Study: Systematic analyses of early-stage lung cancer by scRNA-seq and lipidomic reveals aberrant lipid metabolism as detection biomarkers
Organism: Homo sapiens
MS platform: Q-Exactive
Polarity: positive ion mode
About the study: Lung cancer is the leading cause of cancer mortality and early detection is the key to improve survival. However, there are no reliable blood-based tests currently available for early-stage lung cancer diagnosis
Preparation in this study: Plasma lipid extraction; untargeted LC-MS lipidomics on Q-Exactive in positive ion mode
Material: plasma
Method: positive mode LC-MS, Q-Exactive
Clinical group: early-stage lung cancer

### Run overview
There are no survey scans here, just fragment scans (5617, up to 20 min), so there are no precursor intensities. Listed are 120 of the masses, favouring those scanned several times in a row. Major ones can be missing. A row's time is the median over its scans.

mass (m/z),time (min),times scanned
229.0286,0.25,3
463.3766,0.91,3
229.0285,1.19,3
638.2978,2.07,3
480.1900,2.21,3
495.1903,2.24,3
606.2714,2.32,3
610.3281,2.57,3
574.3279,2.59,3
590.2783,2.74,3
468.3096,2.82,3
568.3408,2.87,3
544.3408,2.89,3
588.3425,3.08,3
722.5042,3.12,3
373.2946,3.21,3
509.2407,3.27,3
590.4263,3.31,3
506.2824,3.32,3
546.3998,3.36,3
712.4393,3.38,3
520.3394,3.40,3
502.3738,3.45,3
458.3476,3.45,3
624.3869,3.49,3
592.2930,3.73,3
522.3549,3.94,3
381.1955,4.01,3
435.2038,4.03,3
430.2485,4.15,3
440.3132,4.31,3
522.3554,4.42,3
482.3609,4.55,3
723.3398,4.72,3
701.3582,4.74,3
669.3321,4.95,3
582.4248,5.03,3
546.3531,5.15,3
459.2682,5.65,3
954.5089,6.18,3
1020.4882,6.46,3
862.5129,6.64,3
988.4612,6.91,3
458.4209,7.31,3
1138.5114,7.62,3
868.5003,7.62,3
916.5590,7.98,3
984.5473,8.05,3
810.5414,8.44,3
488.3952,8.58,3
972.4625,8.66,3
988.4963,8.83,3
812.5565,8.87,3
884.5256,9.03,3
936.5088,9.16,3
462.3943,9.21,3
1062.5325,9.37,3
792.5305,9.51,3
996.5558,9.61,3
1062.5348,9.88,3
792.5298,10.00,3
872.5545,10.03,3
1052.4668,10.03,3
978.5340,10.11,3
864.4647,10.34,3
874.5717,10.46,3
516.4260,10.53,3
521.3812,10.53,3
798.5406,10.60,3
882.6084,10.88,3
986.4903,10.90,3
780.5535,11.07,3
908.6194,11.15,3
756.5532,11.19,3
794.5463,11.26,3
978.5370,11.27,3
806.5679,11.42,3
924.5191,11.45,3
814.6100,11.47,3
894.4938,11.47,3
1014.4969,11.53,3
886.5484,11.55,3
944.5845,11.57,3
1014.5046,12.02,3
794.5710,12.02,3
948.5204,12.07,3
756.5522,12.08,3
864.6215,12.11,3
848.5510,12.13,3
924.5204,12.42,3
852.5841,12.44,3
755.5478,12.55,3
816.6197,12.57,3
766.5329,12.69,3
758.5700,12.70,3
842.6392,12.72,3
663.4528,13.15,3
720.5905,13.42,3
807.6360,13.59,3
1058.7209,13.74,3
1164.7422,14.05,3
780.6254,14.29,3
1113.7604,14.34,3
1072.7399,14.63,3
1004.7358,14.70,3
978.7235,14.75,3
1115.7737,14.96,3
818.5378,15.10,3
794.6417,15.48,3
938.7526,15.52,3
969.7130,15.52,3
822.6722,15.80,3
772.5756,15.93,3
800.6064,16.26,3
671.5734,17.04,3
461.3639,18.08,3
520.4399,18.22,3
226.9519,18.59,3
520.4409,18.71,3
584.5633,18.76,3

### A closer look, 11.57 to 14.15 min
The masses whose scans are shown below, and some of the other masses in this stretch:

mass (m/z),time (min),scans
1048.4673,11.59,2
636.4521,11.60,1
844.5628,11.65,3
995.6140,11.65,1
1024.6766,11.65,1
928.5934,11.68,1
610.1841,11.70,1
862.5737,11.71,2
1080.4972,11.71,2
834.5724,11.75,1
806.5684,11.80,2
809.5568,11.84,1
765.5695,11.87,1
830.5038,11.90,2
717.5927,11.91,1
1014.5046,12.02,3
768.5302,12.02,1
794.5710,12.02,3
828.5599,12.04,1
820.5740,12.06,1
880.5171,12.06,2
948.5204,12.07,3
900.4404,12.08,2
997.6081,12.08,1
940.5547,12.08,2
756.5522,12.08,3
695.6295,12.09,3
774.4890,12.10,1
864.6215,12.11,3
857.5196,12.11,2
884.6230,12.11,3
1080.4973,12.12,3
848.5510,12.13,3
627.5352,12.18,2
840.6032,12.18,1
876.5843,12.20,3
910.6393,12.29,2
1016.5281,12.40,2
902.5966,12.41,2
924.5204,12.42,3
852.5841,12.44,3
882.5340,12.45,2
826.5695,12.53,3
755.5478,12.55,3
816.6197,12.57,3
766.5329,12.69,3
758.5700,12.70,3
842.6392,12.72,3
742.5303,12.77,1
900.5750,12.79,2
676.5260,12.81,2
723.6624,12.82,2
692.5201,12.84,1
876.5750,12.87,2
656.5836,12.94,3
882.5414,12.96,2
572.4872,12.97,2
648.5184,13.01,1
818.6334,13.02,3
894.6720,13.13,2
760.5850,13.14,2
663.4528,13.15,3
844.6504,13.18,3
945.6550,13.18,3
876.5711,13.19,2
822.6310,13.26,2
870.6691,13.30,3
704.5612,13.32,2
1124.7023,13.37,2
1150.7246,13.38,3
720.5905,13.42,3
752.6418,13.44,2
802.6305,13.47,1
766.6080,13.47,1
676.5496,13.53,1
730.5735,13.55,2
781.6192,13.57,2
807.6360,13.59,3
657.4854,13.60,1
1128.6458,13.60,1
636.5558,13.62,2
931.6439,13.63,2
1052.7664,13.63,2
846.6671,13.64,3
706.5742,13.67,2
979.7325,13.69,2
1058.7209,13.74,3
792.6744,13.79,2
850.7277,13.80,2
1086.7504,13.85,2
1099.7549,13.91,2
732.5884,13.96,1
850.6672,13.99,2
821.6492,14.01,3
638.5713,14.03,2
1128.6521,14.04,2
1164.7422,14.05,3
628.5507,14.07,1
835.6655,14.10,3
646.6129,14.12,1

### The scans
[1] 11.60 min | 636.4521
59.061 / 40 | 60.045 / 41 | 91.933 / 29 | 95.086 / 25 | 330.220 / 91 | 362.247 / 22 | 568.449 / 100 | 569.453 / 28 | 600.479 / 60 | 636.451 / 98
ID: Tentative composition C35H68Cl2NO4+.
Peak formulas, by exact mass: 60.045 = C2H6NO+; 95.086 = C7H11+; 330.220 = C18H33ClNO2+; 362.247 = C19H37ClNO3+; 568.449 = C34H63ClNO3+; 600.479 = C35H67ClNO4+ (HCl lost); 636.451 = C35H68Cl2NO4+ (precursor)

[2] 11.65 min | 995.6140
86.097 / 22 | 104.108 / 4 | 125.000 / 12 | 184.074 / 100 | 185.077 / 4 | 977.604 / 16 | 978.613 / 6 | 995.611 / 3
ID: Precursor loses H2O to 977.604. Low-mass fragments fit 86.097 C5H12N+.

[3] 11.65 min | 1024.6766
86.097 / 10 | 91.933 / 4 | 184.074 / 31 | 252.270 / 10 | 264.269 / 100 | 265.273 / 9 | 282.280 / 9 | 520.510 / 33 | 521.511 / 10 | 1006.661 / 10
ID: Level 3: related to Hex2Cer 34:1;O2, with +C6H10O5 (+162.0528 Da). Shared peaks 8, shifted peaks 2. Ion C52H98NO18+, neutral C52H97NO18. The link is tentative.
Peak formulas, by exact mass: 252.270 = C17H34N+; 264.269 = C18H34N+; 282.280 = C18H36NO+

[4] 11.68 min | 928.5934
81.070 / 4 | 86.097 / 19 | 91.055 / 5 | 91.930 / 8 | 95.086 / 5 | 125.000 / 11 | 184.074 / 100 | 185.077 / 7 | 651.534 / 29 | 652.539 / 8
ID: Tentative composition C49H87NO13P+. A better scan would help confirm this.
Peak formulas, by exact mass: 81.070 = C6H9+; 91.055 = C7H7+; 95.086 = C7H11+; 125.000 = C2H6O4P+

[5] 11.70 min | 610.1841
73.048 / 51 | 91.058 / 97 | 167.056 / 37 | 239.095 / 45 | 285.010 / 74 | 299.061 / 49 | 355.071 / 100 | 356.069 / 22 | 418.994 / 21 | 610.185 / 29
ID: Likely siloxane background ion.

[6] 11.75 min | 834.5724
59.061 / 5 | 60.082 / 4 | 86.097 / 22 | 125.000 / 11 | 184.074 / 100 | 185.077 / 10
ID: Low-mass fragments fit 86.097 C5H12N+, 59.061 C2H7N2+.

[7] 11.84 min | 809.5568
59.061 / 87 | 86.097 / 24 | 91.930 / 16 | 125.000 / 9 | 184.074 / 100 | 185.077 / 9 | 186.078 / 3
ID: Low-mass fragments fit 86.097 C5H12N+, 59.061 C2H7N2+.

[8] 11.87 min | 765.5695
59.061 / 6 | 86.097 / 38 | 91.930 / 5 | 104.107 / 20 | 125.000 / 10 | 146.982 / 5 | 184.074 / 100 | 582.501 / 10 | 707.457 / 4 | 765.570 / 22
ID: Low-mass fragments fit 104.107 C5H14NO+, 86.097 C5H12N+, 59.061 C2H7N2+. Possible markers: 104.107 (choline).

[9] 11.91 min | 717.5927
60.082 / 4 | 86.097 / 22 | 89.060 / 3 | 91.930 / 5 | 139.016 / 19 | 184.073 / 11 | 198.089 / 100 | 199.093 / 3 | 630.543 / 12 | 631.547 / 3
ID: Ion C40H82N2O6P+, likely [M]+ of C40H82N2O6P; structure open.
Peak formulas, by exact mass: 60.082 = C3H10N+; 86.097 = C5H12N+; 139.016 = C3H8O4P+; 198.089 = C6H17NO4P+

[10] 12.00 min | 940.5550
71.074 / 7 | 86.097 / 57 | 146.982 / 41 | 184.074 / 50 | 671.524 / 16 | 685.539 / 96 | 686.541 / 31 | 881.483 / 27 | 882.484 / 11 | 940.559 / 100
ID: Precursor loses C3H9N to 881.483. Low-mass fragments fit 86.097 C5H12N+.

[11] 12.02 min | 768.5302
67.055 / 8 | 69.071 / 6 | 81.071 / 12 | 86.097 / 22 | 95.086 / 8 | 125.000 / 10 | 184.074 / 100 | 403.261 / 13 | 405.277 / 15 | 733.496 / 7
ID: Low-mass fragments fit 95.086 C7H11+, 86.097 C5H12N+, 81.071 C6H9+, 69.071 C5H9+, 67.055 C5H7+.

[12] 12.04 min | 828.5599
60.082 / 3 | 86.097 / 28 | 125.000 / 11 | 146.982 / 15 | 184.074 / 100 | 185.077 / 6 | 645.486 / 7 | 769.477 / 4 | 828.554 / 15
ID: Likely the lipid PC 40:9 (C48H78NO8P, [M+H]+).
Peak formulas, by exact mass: 86.097 = C5H12N+; 125.000 = C2H6O4P+; 828.554 = C48H79NO8P+ (precursor)

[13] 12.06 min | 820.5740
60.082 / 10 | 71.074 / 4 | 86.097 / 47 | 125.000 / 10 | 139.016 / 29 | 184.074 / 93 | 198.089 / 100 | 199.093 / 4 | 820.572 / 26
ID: Low-mass fragments fit 86.097 C5H12N+, 60.082 C3H10N+.

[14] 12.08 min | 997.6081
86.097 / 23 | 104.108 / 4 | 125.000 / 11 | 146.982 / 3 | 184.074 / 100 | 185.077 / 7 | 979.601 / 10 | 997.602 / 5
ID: Precursor loses H2O to 979.601. Low-mass fragments fit 86.097 C5H12N+.

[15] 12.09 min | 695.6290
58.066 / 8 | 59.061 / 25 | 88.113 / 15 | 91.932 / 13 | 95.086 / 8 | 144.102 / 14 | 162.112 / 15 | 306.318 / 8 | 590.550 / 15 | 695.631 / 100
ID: Tentative composition C42H83N2O5+.
Peak formulas, by exact mass: 58.066 = C3H8N+; 59.061 = C2H7N2+; 88.113 = C5H14N+; 95.086 = C7H11+; 144.102 = C7H14NO2+; 162.112 = C7H16NO3+; 306.318 = C21H40N+; 590.550 = C38H72NO3+; 695.631 = C42H83N2O5+ (precursor)

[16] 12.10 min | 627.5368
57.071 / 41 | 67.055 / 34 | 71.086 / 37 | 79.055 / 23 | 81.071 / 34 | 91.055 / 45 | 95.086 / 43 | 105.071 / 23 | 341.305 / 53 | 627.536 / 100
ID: Tentative composition C41H71O4+.
Peak formulas, by exact mass: 57.071 = C4H9+; 67.055 = C5H7+; 71.086 = C5H11+; 79.055 = C6H7+; 81.071 = C6H9+; 91.055 = C7H7+; 95.086 = C7H11+; 105.071 = C8H9+; 341.305 = C21H41O3+; 627.536 = C41H71O4+ (precursor)

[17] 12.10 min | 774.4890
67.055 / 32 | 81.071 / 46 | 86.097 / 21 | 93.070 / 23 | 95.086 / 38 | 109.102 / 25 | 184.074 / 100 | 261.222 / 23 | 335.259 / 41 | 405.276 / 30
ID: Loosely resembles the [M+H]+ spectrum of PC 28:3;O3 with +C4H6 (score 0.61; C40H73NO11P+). Low-mass fragments fit 109.102 C8H13+, 95.086 C7H11+, 93.070 C7H9+, 86.097 C5H12N+, 81.071 C6H9+, 67.055 C5H7+.

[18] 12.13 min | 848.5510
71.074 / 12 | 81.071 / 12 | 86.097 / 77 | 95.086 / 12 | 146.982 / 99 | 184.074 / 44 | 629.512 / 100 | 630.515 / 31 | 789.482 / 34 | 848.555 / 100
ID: Precursor loses C3H9N to 789.482. Low-mass fragments fit 95.086 C7H11+, 86.097 C5H12N+, 81.071 C6H9+.

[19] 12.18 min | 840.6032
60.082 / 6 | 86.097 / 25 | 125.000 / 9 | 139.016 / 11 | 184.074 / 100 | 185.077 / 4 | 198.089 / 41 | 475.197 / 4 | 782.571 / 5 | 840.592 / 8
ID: Low-mass fragments fit 86.097 C5H12N+, 60.082 C3H10N+.

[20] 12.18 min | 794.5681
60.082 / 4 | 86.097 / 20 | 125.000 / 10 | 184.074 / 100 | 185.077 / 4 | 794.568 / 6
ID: Tentative composition C45H81NO8P+.
Peak formulas, by exact mass: 86.097 = C5H12N+; 125.000 = C2H6O4P+; 794.568 = C45H81NO8P+ (precursor)

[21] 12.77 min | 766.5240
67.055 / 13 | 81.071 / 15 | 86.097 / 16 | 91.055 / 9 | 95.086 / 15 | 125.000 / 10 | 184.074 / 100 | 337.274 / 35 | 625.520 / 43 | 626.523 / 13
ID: Low-mass fragments fit 95.086 C7H11+, 91.055 C7H7+, 86.097 C5H12N+, 81.071 C6H9+, 67.055 C5H7+.

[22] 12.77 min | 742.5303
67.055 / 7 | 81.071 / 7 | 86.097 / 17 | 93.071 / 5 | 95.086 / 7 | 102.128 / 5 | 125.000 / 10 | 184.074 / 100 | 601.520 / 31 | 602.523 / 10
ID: Tentative composition C39H78NNaO8P+. Another ion of the same compound would help confirm this.
Peak formulas, by exact mass: 67.055 = C5H7+; 81.071 = C6H9+; 86.097 = C5H12N+; 93.071 = C7H9+; 95.086 = C7H11+; 102.128 = C6H16N+; 601.520 = C37H70NaO4+

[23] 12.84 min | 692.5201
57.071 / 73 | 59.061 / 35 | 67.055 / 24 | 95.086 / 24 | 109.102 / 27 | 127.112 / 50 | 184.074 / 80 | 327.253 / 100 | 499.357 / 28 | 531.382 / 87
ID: Level 3: PC 29:0 | C37H74NO8P | [M+H]+.
Peak formulas, by exact mass: 57.071 = C4H9+; 67.055 = C5H7+; 95.086 = C7H11+; 109.102 = C8H13+; 127.112 = C8H15O+; 327.253 = C19H35O4+; 531.382 = C29H56O6P+

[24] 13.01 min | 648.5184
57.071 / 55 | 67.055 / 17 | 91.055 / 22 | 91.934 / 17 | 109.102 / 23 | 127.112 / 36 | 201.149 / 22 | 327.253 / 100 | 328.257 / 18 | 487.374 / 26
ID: Tentative composition C39H70NO6+.
Peak formulas, by exact mass: 57.071 = C4H9+; 67.055 = C5H7+; 91.055 = C7H7+; 109.102 = C8H13+; 127.112 = C8H15O+; 201.149 = C11H21O3+; 327.253 = C19H35O4+

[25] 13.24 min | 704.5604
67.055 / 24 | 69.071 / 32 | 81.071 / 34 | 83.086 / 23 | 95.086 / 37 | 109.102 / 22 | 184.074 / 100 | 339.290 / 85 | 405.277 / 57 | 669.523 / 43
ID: ether phosphatidylcholine; PC O-31:1; C39H78NO7P; [M+H]+.
Peak formulas, by exact mass: 67.055 = C5H7+; 69.071 = C5H9+; 81.071 = C6H9+; 83.086 = C6H11+; 95.086 = C7H11+; 109.102 = C8H13+; 339.290 = C21H39O3+; 405.277 = C21H42O5P+; 669.523 = C39H74O6P+ (H2O + NH3 lost)

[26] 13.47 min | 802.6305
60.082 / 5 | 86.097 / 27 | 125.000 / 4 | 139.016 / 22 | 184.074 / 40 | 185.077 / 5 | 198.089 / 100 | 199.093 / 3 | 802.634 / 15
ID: Composition C45H89NO8P+; not identified further.
Peak formulas, by exact mass: 60.082 = C3H10N+; 86.097 = C5H12N+; 125.000 = C2H6O4P+; 139.016 = C3H8O4P+; 198.089 = C6H17NO4P+; 802.634 = C45H89NO8P+ (precursor)
Candidates for C45H89NO8P [M]+, with the chance of each: CCCCCCCCC=CCCCCCCCC(=O)OC(COC(=O)CCCCCCCCCCCCCCCCC)COP(=O)(OC)OCC[N+](C)(C)C (in silico) (0.11); something else (0.89)

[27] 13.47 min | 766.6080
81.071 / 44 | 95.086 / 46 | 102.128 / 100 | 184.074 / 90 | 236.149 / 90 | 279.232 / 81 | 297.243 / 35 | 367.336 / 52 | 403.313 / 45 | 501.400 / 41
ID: Low-mass fragments fit 102.128 C6H16N+, 95.086 C7H11+, 81.071 C6H9+.

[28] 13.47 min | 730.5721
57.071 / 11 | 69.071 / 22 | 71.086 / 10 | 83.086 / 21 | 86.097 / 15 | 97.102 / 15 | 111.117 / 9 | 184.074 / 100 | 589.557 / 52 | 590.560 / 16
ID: Tentative composition C41H81NO7P+.
Peak formulas, by exact mass: 57.071 = C4H9+; 69.071 = C5H9+; 71.086 = C5H11+; 83.086 = C6H11+; 86.097 = C5H12N+; 97.102 = C7H13+; 111.117 = C8H15+; 589.557 = C39H73O3+

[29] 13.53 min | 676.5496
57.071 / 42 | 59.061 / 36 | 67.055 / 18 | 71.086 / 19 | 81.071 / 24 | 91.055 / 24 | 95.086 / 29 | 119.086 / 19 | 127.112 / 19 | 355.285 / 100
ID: Level 3: TG 38:4 | C41H70O6 | [M+NH4]+. Sum composition; the individual chains are not resolved.
Peak formulas, by exact mass: 57.071 = C4H9+; 67.055 = C5H7+; 71.086 = C5H11+; 81.071 = C6H9+; 91.055 = C7H7+; 95.086 = C7H11+; 119.086 = C9H11+; 127.112 = C8H15O+; 355.285 = C21H39O4+

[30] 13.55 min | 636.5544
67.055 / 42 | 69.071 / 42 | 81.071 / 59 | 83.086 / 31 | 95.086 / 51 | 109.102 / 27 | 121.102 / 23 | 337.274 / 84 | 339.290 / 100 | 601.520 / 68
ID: Level 3: DG 18:1_18:2 | C39H70O5 | [M+NH4]+.
Peak formulas, by exact mass: 67.055 = C5H7+; 69.071 = C5H9+; 81.071 = C6H9+; 83.086 = C6H11+; 95.086 = C7H11+; 109.102 = C8H13+; 121.102 = C9H13+; 337.274 = C21H37O3+; 339.290 = C21H39O3+; 601.520 = C39H69O4+ (H2O + NH3 lost)

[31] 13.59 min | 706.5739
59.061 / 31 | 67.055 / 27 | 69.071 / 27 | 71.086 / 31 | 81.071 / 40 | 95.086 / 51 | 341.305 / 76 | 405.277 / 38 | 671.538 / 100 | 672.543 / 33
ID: Precursor loses H2O + NH3 to 671.538. Low-mass fragments fit 95.086 C7H11+, 81.071 C6H9+, 71.086 C5H11+, 69.071 C5H9+, 67.055 C5H7+, 59.061 C2H7N2+.

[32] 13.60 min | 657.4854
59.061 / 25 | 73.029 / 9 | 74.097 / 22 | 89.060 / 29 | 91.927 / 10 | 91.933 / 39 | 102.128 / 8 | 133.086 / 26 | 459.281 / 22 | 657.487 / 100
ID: Comes out with scan 30, and together they fit one molecule, C39H70O5, as [M+NH4]+ there and [M+K]+ here. So this ion is probably C39H70KO5+.

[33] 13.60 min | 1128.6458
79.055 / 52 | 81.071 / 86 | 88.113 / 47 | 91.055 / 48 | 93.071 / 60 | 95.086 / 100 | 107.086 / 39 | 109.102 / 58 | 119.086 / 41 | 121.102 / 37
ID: Low-mass fragments fit 121.102 C9H13+, 119.086 C9H11+, 109.102 C8H13+, 107.086 C8H11+, 95.086 C7H11+, 93.071 C7H9+, 91.055 C7H7+, 88.113 C5H14N+, 81.071 C6H9+, 79.055 C6H7+. Possible markers: 91.055 (benzyl or tropylium).

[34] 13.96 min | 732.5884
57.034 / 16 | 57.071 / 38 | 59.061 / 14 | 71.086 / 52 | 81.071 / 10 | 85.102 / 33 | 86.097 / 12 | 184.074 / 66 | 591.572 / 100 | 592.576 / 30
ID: Composition C41H83NO7P+; not identified further. Class: Glycerophospholipids.
Peak formulas, by exact mass: 57.034 = C3H5O+; 57.071 = C4H9+; 71.086 = C5H11+; 81.071 = C6H9+; 85.102 = C6H13+; 86.097 = C5H12N+; 591.572 = C39H75O3+

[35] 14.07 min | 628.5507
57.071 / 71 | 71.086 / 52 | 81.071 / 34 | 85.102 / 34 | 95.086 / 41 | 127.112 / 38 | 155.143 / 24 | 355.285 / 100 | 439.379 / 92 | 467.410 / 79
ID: Level 3: TG 34:0 | C37H70O6 | [M+NH4]+.
Peak formulas, by exact mass: 57.071 = C4H9+; 71.086 = C5H11+; 81.071 = C6H9+; 85.102 = C6H13+; 95.086 = C7H11+; 127.112 = C8H15O+; 155.143 = C10H19O+; 355.285 = C21H39O4+; 439.379 = C27H51O4+; 467.410 = C29H55O4+

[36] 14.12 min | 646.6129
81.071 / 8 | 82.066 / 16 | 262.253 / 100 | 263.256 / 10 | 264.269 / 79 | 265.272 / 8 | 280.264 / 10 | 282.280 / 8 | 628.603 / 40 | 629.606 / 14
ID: [M+H]+ of Cer 42:3;O2, C42H79NO3 (rule-based lipid annotation).
Peak formulas, by exact mass: 81.071 = C6H9+; 82.066 = C5H8N+; 262.253 = C18H32N+; 264.269 = C18H34N+; 280.264 = C18H34NO+; 282.280 = C18H36NO+; 628.603 = C42H78NO2+ (H2O lost)

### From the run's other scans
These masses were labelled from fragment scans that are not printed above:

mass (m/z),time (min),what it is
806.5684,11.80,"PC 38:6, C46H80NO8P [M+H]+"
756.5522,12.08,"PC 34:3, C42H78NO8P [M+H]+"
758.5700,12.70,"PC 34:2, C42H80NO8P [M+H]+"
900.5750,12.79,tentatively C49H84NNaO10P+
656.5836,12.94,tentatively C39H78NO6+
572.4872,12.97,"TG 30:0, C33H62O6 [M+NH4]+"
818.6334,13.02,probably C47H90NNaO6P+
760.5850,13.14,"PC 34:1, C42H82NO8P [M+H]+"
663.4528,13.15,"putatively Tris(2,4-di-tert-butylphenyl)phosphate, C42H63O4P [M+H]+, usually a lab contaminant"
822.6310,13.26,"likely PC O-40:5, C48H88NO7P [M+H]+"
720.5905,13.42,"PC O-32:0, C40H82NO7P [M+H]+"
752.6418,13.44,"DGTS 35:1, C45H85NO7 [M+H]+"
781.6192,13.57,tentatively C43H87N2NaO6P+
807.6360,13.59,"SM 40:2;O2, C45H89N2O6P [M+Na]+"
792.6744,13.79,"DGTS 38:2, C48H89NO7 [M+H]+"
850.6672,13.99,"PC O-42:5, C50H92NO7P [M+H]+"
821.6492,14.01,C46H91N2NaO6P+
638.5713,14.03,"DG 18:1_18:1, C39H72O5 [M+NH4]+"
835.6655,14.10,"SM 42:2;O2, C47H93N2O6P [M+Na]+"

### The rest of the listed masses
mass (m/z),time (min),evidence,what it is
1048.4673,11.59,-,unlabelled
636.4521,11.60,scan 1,tentatively C35H68Cl2NO4+
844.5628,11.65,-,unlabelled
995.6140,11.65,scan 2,unlabelled
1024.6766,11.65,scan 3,C52H98NO18+
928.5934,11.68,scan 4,tentatively C49H87NO13P+
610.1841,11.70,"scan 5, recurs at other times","probably a siloxane background ion (perhaps background, or a peak's tail)"
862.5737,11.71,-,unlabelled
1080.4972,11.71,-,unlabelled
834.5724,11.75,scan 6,unlabelled
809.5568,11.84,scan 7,unlabelled
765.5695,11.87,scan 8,unlabelled
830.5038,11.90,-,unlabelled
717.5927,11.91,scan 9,probably C40H82N2O6P [M]+
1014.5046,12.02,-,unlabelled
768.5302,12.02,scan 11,unlabelled
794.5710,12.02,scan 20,tentatively C45H81NO8P+
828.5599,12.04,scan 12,"likely PC 40:9, C48H78NO8P [M+H]+"
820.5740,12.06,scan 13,unlabelled
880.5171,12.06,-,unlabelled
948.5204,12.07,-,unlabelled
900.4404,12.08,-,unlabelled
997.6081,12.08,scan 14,unlabelled
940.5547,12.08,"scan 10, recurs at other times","unlabelled (perhaps background, or a peak's tail)"
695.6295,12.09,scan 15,tentatively C42H83N2O5+
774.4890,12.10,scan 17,unlabelled
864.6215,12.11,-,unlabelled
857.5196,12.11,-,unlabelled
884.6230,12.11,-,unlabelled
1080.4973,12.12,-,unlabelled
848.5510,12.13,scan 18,unlabelled
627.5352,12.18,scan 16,tentatively C41H71O4+
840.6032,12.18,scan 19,unlabelled
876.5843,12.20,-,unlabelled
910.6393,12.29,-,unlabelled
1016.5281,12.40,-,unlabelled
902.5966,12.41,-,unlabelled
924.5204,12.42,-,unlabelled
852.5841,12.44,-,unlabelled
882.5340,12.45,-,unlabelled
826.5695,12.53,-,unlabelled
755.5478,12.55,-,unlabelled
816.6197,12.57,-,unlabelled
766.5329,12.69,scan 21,unlabelled
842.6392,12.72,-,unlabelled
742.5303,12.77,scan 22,tentatively C39H78NNaO8P+
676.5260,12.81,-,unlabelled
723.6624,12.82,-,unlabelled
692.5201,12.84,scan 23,"PC 29:0, C37H74NO8P [M+H]+"
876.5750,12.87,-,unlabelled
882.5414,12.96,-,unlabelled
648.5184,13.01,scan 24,tentatively C39H70NO6+
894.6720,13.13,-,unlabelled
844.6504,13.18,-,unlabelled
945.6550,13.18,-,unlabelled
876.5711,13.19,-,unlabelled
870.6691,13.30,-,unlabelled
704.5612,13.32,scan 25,"PC O-31:1, C39H78NO7P [M+H]+"
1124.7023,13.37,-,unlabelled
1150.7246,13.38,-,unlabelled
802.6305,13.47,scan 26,C45H89NO8P+
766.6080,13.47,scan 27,unlabelled
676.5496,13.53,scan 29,"TG 38:4, C41H70O6 [M+NH4]+"
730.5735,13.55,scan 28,tentatively C41H81NO7P+
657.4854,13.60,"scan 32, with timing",probably [M+K]+ of the molecule that gives 636.5558 (DG 18:1_18:2)
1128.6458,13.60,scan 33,unlabelled
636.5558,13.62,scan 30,"DG 18:1_18:2, C39H70O5 [M+NH4]+"
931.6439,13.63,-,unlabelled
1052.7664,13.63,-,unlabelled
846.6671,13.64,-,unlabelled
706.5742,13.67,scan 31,unlabelled
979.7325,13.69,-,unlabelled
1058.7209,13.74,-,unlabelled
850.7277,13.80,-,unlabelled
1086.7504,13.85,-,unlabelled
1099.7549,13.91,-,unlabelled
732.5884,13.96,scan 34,C41H83NO7P+
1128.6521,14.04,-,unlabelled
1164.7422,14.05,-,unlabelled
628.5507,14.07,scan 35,"TG 34:0, C37H70O6 [M+NH4]+"
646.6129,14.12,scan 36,"Cer 42:3;O2, C42H79NO3 [M+H]+"

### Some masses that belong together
- At 13.62 min, 2 masses probably come from one molecule, DG 18:1_18:2 (C39H70O5): 636.5558 [M+NH4]+ and 657.4854 [M+K]+.